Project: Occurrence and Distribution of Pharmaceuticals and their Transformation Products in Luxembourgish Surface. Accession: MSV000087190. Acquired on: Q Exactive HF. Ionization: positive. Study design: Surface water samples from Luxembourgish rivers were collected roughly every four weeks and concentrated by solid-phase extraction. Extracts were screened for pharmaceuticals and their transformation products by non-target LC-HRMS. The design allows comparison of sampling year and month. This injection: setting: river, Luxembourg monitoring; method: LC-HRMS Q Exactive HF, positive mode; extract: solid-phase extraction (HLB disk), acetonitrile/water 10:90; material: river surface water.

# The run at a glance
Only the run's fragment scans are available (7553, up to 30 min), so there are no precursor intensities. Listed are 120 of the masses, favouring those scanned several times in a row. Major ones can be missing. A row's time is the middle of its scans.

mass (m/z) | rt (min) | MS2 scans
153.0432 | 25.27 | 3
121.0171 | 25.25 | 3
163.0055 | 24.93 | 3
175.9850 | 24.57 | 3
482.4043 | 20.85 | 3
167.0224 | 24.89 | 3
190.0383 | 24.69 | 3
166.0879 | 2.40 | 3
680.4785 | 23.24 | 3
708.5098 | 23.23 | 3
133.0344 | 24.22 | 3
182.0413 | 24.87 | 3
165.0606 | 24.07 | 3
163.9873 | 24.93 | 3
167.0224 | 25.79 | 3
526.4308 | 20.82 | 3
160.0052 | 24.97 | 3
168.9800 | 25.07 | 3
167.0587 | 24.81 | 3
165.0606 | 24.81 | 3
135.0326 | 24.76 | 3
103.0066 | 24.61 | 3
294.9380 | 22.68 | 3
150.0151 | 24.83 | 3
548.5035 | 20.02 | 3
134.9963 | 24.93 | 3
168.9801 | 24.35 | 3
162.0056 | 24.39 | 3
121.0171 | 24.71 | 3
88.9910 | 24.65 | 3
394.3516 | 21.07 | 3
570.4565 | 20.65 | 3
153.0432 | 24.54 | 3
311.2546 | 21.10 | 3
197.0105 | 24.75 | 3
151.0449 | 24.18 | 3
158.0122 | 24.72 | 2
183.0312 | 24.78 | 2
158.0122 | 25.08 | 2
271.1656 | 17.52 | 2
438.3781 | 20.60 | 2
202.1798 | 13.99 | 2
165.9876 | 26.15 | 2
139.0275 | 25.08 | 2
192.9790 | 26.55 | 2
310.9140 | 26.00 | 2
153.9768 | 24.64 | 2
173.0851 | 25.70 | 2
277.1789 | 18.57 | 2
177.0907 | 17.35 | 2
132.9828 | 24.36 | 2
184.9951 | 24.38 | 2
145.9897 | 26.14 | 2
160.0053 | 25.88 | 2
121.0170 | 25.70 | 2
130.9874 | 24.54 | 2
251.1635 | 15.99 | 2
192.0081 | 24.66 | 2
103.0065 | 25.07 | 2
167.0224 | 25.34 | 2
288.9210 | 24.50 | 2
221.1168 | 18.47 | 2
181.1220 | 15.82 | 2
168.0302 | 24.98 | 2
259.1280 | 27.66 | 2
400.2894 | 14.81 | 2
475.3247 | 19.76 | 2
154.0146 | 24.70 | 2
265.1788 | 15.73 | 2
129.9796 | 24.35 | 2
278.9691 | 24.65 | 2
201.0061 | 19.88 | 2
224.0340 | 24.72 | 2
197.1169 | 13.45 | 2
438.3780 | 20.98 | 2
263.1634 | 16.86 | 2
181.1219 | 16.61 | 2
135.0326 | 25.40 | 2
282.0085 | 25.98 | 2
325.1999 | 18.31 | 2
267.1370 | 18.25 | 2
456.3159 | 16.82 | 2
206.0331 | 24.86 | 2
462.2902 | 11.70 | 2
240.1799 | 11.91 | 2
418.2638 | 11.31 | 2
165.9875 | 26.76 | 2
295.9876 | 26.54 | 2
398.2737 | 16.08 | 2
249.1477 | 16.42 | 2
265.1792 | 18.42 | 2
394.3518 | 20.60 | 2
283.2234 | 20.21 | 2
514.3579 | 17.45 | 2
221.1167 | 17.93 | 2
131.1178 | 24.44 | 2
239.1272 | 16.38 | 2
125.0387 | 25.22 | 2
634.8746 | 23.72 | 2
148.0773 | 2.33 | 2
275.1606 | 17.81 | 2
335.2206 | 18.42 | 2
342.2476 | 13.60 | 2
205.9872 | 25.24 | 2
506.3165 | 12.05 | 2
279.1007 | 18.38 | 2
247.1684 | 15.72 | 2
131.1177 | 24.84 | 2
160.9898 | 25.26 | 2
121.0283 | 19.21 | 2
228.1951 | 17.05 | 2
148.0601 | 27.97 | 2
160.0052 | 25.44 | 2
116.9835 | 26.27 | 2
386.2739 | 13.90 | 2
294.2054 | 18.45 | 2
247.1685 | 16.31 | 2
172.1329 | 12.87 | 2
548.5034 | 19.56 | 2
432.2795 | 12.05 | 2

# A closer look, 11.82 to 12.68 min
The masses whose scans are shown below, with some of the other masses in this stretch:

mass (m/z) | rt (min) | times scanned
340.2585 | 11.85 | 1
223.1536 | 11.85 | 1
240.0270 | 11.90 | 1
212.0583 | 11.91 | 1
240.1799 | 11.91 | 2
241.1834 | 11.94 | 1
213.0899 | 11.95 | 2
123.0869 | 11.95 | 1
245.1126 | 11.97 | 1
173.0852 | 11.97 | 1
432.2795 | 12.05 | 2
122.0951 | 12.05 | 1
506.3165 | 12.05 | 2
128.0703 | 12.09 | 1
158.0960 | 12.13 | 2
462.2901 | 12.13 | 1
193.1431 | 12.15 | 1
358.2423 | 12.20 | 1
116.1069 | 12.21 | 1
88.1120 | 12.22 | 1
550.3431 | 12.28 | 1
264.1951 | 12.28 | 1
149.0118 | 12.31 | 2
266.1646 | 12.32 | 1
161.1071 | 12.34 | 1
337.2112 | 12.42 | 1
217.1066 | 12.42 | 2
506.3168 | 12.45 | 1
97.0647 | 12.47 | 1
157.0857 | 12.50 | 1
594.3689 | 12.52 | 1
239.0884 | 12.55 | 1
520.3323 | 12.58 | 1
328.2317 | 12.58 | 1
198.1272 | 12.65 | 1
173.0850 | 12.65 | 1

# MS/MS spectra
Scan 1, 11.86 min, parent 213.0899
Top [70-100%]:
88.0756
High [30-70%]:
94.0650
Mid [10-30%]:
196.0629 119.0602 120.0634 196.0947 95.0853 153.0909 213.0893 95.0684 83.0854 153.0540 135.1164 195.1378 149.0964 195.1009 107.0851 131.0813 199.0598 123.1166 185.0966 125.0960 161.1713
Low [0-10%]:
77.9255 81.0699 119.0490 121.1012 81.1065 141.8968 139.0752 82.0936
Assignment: Losses from the precursor: NH3 to 196.0629. Low-mass fragments fit 135.1164 C10H15+, 121.1012 C9H13+, 119.0602 C7H7N2+, 107.0851 C8H11+, 95.0853 C7H11+, 94.0650 C6H8N+, 88.0756 C4H10NO+, 83.0854 C6H11+, 81.0699 C6H9+.

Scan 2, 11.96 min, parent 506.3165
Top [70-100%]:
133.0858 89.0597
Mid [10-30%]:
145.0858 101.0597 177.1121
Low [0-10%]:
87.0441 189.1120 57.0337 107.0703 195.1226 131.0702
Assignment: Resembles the [M+NH4]+ spectrum of undecaethylene glycol (OCCOCCOCCOCCOCCOCCOCCOCCOCCOCCOCCO, m/z 520.3328); the precursor differs by -CH2. Ion C21H48NO12+, neutral C21H44O12. Probably one CH2 fewer (demethylated form or lower homolog); the site is not known. The formula is firmer than the structure.
Annotated peaks:
87.0441: C4H7O2+
89.0597: C4H9O2+
131.0702: C6H11O3+
133.0858: C6H13O3+
177.1121: C8H17O4+

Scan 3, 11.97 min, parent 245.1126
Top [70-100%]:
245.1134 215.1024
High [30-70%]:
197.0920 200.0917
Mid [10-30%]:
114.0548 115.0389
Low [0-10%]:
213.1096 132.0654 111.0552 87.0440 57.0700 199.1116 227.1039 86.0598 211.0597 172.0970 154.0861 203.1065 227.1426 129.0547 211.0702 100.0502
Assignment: Ion C10H17N2O5+; neutral C10H16N2O5, RDBE 4; structure open.
Annotated peaks:
57.0700: C4H9+
87.0440: C4H7O2+
111.0552: C5H7N2O+
114.0548: C5H8NO2+
115.0389: C5H7O3+
132.0654: C5H10NO3+
197.0920: C9H13N2O3+ (CH4O2 lost)
200.0917: C9H14NO4+ (CH3NO lost)
215.1024: C9H15N2O4+ (CH2O lost)
245.1134: C10H17N2O5+ precursor

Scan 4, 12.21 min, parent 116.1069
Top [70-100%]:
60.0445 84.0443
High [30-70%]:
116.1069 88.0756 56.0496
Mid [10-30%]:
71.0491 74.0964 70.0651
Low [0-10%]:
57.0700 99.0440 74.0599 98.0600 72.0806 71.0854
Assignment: The ion is C6H14NO+. Estimated probability 1.00.
Annotated peaks:
56.0496: C3H6N+ (C3H8O lost)
57.0700: C4H9+ (C2H5NO lost)
60.0445: C2H6NO+ (C4H8 lost)
70.0651: C4H8N+ (C2H6O lost)
71.0491: C4H7O+ (C2H7N lost)
74.0599: C3H8NO+ (C3H6 lost)
74.0964: C4H12N+ (C2H2O lost)
88.0756: C4H10NO+ (C2H4 lost)
116.1069: C6H14NO+ precursor

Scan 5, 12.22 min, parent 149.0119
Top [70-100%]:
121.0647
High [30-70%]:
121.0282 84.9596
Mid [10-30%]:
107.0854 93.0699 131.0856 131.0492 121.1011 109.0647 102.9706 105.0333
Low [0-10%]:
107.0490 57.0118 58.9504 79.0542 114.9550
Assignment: Losses from the precursor: C2H6O to 102.9706.

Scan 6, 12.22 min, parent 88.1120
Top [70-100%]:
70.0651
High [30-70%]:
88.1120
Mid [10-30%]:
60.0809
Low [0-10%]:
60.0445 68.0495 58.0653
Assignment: C5H14N+; most likely C5H13N as [M+H]+. No structure assigned.

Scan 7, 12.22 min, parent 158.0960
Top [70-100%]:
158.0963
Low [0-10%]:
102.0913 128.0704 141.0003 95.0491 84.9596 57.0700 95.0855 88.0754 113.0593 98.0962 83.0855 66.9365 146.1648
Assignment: Best ion formula, uncertain: C11H12N+. This scan alone may not settle the call.

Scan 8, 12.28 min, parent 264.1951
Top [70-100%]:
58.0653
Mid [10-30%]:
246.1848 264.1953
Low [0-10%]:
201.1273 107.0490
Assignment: Level 2: Desvenlafaxine | C16H25NO2 | [M+H]+ | CN(C)CC(c1ccc(O)cc1)C1(O)CCCCC1 A positional isomer or stereoisomer could give the same spectrum. (Organic oxygen compounds / Organooxygen compounds).
Annotated peaks:
58.0653: C3H8N+ dimethyliminium
107.0490: C7H7O+
201.1273: C14H17O+
246.1848: C16H24NO+ (H2O lost)
264.1953: C16H26NO2+ precursor

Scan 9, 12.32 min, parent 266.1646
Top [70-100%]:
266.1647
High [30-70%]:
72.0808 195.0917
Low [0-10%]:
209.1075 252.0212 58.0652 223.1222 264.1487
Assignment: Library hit: Mirtazapine; C17H19N3; [M+H]+; c1cnc2c(c1)Cc1ccccc1C1CN(C)CCN21. Compound class: Piperazinoazepines.
Annotated peaks:
72.0808: C4H10N+
195.0917: C13H11N2+ (C4H9N lost)
209.1075: C14H13N2+ (C3H7N lost)
223.1222: C15H15N2+ (C2H5N lost)
266.1647: C17H20N3+ precursor

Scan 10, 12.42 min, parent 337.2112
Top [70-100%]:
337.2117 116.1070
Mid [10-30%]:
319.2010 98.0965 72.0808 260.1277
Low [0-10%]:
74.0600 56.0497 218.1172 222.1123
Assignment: Neutral formula C18H28N2O4 ([M+H]+); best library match Acebutolol, SMILES CCCC(=O)Nc1ccc(OCC(O)CNC(C)C)c(C(C)=O)c1. Class: Organic oxygen compounds / Organooxygen compounds.
Annotated peaks:
56.0497: C3H6N+
72.0808: C4H10N+ from *CNC(C)C
74.0600: C3H8NO+
98.0965: C6H12N+
116.1070: C6H14NO+ from *CC(O)CNC(C)C
218.1172: C13H16NO2+
260.1277: C15H18NO3+
319.2010: C18H27N2O3+ (H2O lost)
337.2117: C18H29N2O4+ precursor

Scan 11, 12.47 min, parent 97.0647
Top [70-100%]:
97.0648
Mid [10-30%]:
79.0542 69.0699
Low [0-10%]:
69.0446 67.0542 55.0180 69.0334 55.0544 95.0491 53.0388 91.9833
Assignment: The ion is C6H9O+. Estimated probability 1.00. Likely class: Organooxygen compounds.
Annotated peaks:
53.0388: C4H5+ (C2H4O lost)
55.0180: C3H3O+ (C3H6 lost)
55.0544: C4H7+ (C2H2O lost)
67.0542: C5H7+ (CH2O lost)
69.0334: C4H5O+ (C2H4 lost)
69.0699: C5H9+ (CO lost)
79.0542: C6H7+ (H2O lost)
97.0648: C6H9O+ precursor

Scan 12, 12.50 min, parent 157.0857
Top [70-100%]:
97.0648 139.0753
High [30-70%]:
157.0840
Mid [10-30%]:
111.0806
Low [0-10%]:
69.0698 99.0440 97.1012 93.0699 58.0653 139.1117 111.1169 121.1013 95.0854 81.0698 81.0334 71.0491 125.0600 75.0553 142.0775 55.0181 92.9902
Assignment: The ion is C8H13O3+. Estimated probability 0.98.
Annotated peaks:
69.0698: C5H9+ (C3H4O3 lost)
93.0699: C7H9+ (CH2O2 + H2O lost)
97.0648: C6H9O+ (C2H4O2 lost)
99.0440: C5H7O2+ (C3H6O lost)
111.0806: C7H11O+ (CH2O2 lost)
139.0753: C8H11O2+ (H2O lost)

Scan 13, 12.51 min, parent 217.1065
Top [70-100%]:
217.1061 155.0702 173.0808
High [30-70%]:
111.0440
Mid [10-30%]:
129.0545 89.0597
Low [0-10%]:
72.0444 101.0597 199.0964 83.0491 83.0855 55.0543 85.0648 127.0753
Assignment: The ion is C10H17O5+. Estimated probability 0.99.
Annotated peaks:
55.0543: C4H7+
83.0491: C5H7O+
83.0855: C6H11+
89.0597: C4H9O2+
101.0597: C5H9O2+
111.0440: C6H7O2+
129.0545: C6H9O3+ (C4H8O2 lost)
155.0702: C8H11O3+ (C2H6O2 lost)
173.0808: C8H13O4+ (C2H4O lost)
199.0964: C10H15O4+ (H2O lost)
217.1061: C10H17O5+ precursor

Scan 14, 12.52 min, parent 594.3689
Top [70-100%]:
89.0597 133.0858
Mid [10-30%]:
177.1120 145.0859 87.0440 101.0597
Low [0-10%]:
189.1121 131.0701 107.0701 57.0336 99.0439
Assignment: C25H56NO14+; most likely C25H52O14 as [M+NH4]+. No structure assigned. Estimated probability 0.97. Likely class: Glycerolipids.
Annotated peaks:
87.0440: C4H7O2+
89.0597: C4H9O2+
101.0597: C5H9O2+
133.0858: C6H13O3+
145.0859: C7H13O3+
177.1120: C8H17O4+
Ranked candidates for C25H52O14 [M+NH4]+:
OCCOCCOCCOCCOCCOCCOCC(O)COCCOCCOCCOCCOCCO (in silico): 0.07
OCCOCCOCCOCCOCCOCCOCCOCCOCCOCCOCCOCC(O)CO (in silico): 0.05
COC(O)COCCOCCOCCOCCOCCOCCOCCOCCOCCOCCOCCO: 0.04
OCCOCCOCCOCCOCCOCCOCCOCC(O)COCCOCCOCCOCCO (in silico): 0.03
something else: 0.81

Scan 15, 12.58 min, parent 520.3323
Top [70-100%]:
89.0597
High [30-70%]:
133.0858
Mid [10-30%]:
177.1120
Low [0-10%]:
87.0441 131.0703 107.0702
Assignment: Level 2: undecaethylene glycol | C22H46O12 | [M+NH4]+ | OCCOCCOCCOCCOCCOCCOCCOCCOCCOCCOCCO. Class: Organic oxygen compounds / Organooxygen compounds.
Annotated peaks:
87.0441: C4H7O2+
89.0597: C4H9O2+ from *CCOCCO
131.0703: C6H11O3+
133.0858: C6H13O3+ from *CCOCCOCCO
177.1120: C8H17O4+ from *CCOCCOCCOCCO

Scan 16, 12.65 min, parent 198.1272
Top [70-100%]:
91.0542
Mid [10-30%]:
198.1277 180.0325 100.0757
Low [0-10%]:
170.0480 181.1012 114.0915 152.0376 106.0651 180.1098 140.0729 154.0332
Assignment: The ion is C14H16N+. Estimated probability 1.00. Likely class: Benzene and substituted derivatives.
Annotated peaks:
91.0542: C7H7+
106.0651: C7H8N+ (C7H8 lost)
181.1012: C14H13+ (NH3 lost)
198.1277: C14H16N+ precursor

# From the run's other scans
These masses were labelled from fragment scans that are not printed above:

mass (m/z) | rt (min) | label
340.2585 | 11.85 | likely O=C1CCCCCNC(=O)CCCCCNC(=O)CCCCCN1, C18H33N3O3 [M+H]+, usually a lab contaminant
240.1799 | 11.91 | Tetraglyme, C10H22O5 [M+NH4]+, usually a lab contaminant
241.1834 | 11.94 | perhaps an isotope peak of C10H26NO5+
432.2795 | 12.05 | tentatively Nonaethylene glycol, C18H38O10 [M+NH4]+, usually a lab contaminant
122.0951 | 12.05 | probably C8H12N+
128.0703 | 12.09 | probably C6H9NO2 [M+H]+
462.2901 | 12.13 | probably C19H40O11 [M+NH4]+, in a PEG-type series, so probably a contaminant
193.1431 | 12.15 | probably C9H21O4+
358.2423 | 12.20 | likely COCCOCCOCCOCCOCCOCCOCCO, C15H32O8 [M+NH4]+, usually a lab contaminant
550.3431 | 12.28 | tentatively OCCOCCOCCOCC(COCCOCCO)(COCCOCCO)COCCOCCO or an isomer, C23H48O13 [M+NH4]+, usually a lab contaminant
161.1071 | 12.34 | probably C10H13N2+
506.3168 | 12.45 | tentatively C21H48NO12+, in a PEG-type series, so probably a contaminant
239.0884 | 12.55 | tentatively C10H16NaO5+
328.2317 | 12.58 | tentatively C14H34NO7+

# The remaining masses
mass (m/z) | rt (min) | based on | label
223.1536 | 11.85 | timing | probably [M+H]+ of the molecule that gives 240.1799 (Tetraglyme), usually a lab contaminant
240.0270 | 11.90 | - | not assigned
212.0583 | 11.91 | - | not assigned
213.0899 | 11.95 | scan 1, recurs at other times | not assigned (perhaps background, or a peak's tail)
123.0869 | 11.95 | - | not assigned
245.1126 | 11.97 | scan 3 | C10H17N2O5+
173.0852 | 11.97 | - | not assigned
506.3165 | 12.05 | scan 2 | probably C21H44O12 [M+NH4]+, in a PEG-type series, so probably a contaminant
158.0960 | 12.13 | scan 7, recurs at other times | tentatively C11H12N+ (perhaps background, or a peak's tail)
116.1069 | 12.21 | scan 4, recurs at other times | C6H14NO+ (perhaps background, or a peak's tail)
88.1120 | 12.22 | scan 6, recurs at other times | probably C5H13N [M+H]+ (perhaps background, or a peak's tail)
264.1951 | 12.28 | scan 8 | putatively Desvenlafaxine, C16H25NO2 [M+H]+
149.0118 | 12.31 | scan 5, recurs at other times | not assigned (perhaps background, or a peak's tail)
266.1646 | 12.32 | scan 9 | putatively Mirtazapine, C17H19N3 [M+H]+
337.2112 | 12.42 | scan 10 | putatively Acebutolol, C18H28N2O4 [M+H]+
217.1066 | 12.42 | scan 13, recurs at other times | C10H17O5+ (perhaps background, or a peak's tail)
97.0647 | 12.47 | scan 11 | C6H9O+
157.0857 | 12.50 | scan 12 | C8H13O3+
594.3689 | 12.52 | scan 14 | probably C25H52O14 [M+NH4]+, in a PEG-type series, so probably a contaminant
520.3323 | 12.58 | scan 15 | putatively undecaethylene glycol, C22H46O12 [M+NH4]+, usually a lab contaminant
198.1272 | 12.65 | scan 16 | C14H16N+
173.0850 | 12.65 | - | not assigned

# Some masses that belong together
- At 11.91 min, 2 masses probably come from one molecule, Tetraglyme (C10H22O5), usually a lab contaminant: 240.1799 [M+NH4]+ and 223.1536 [M+H]+.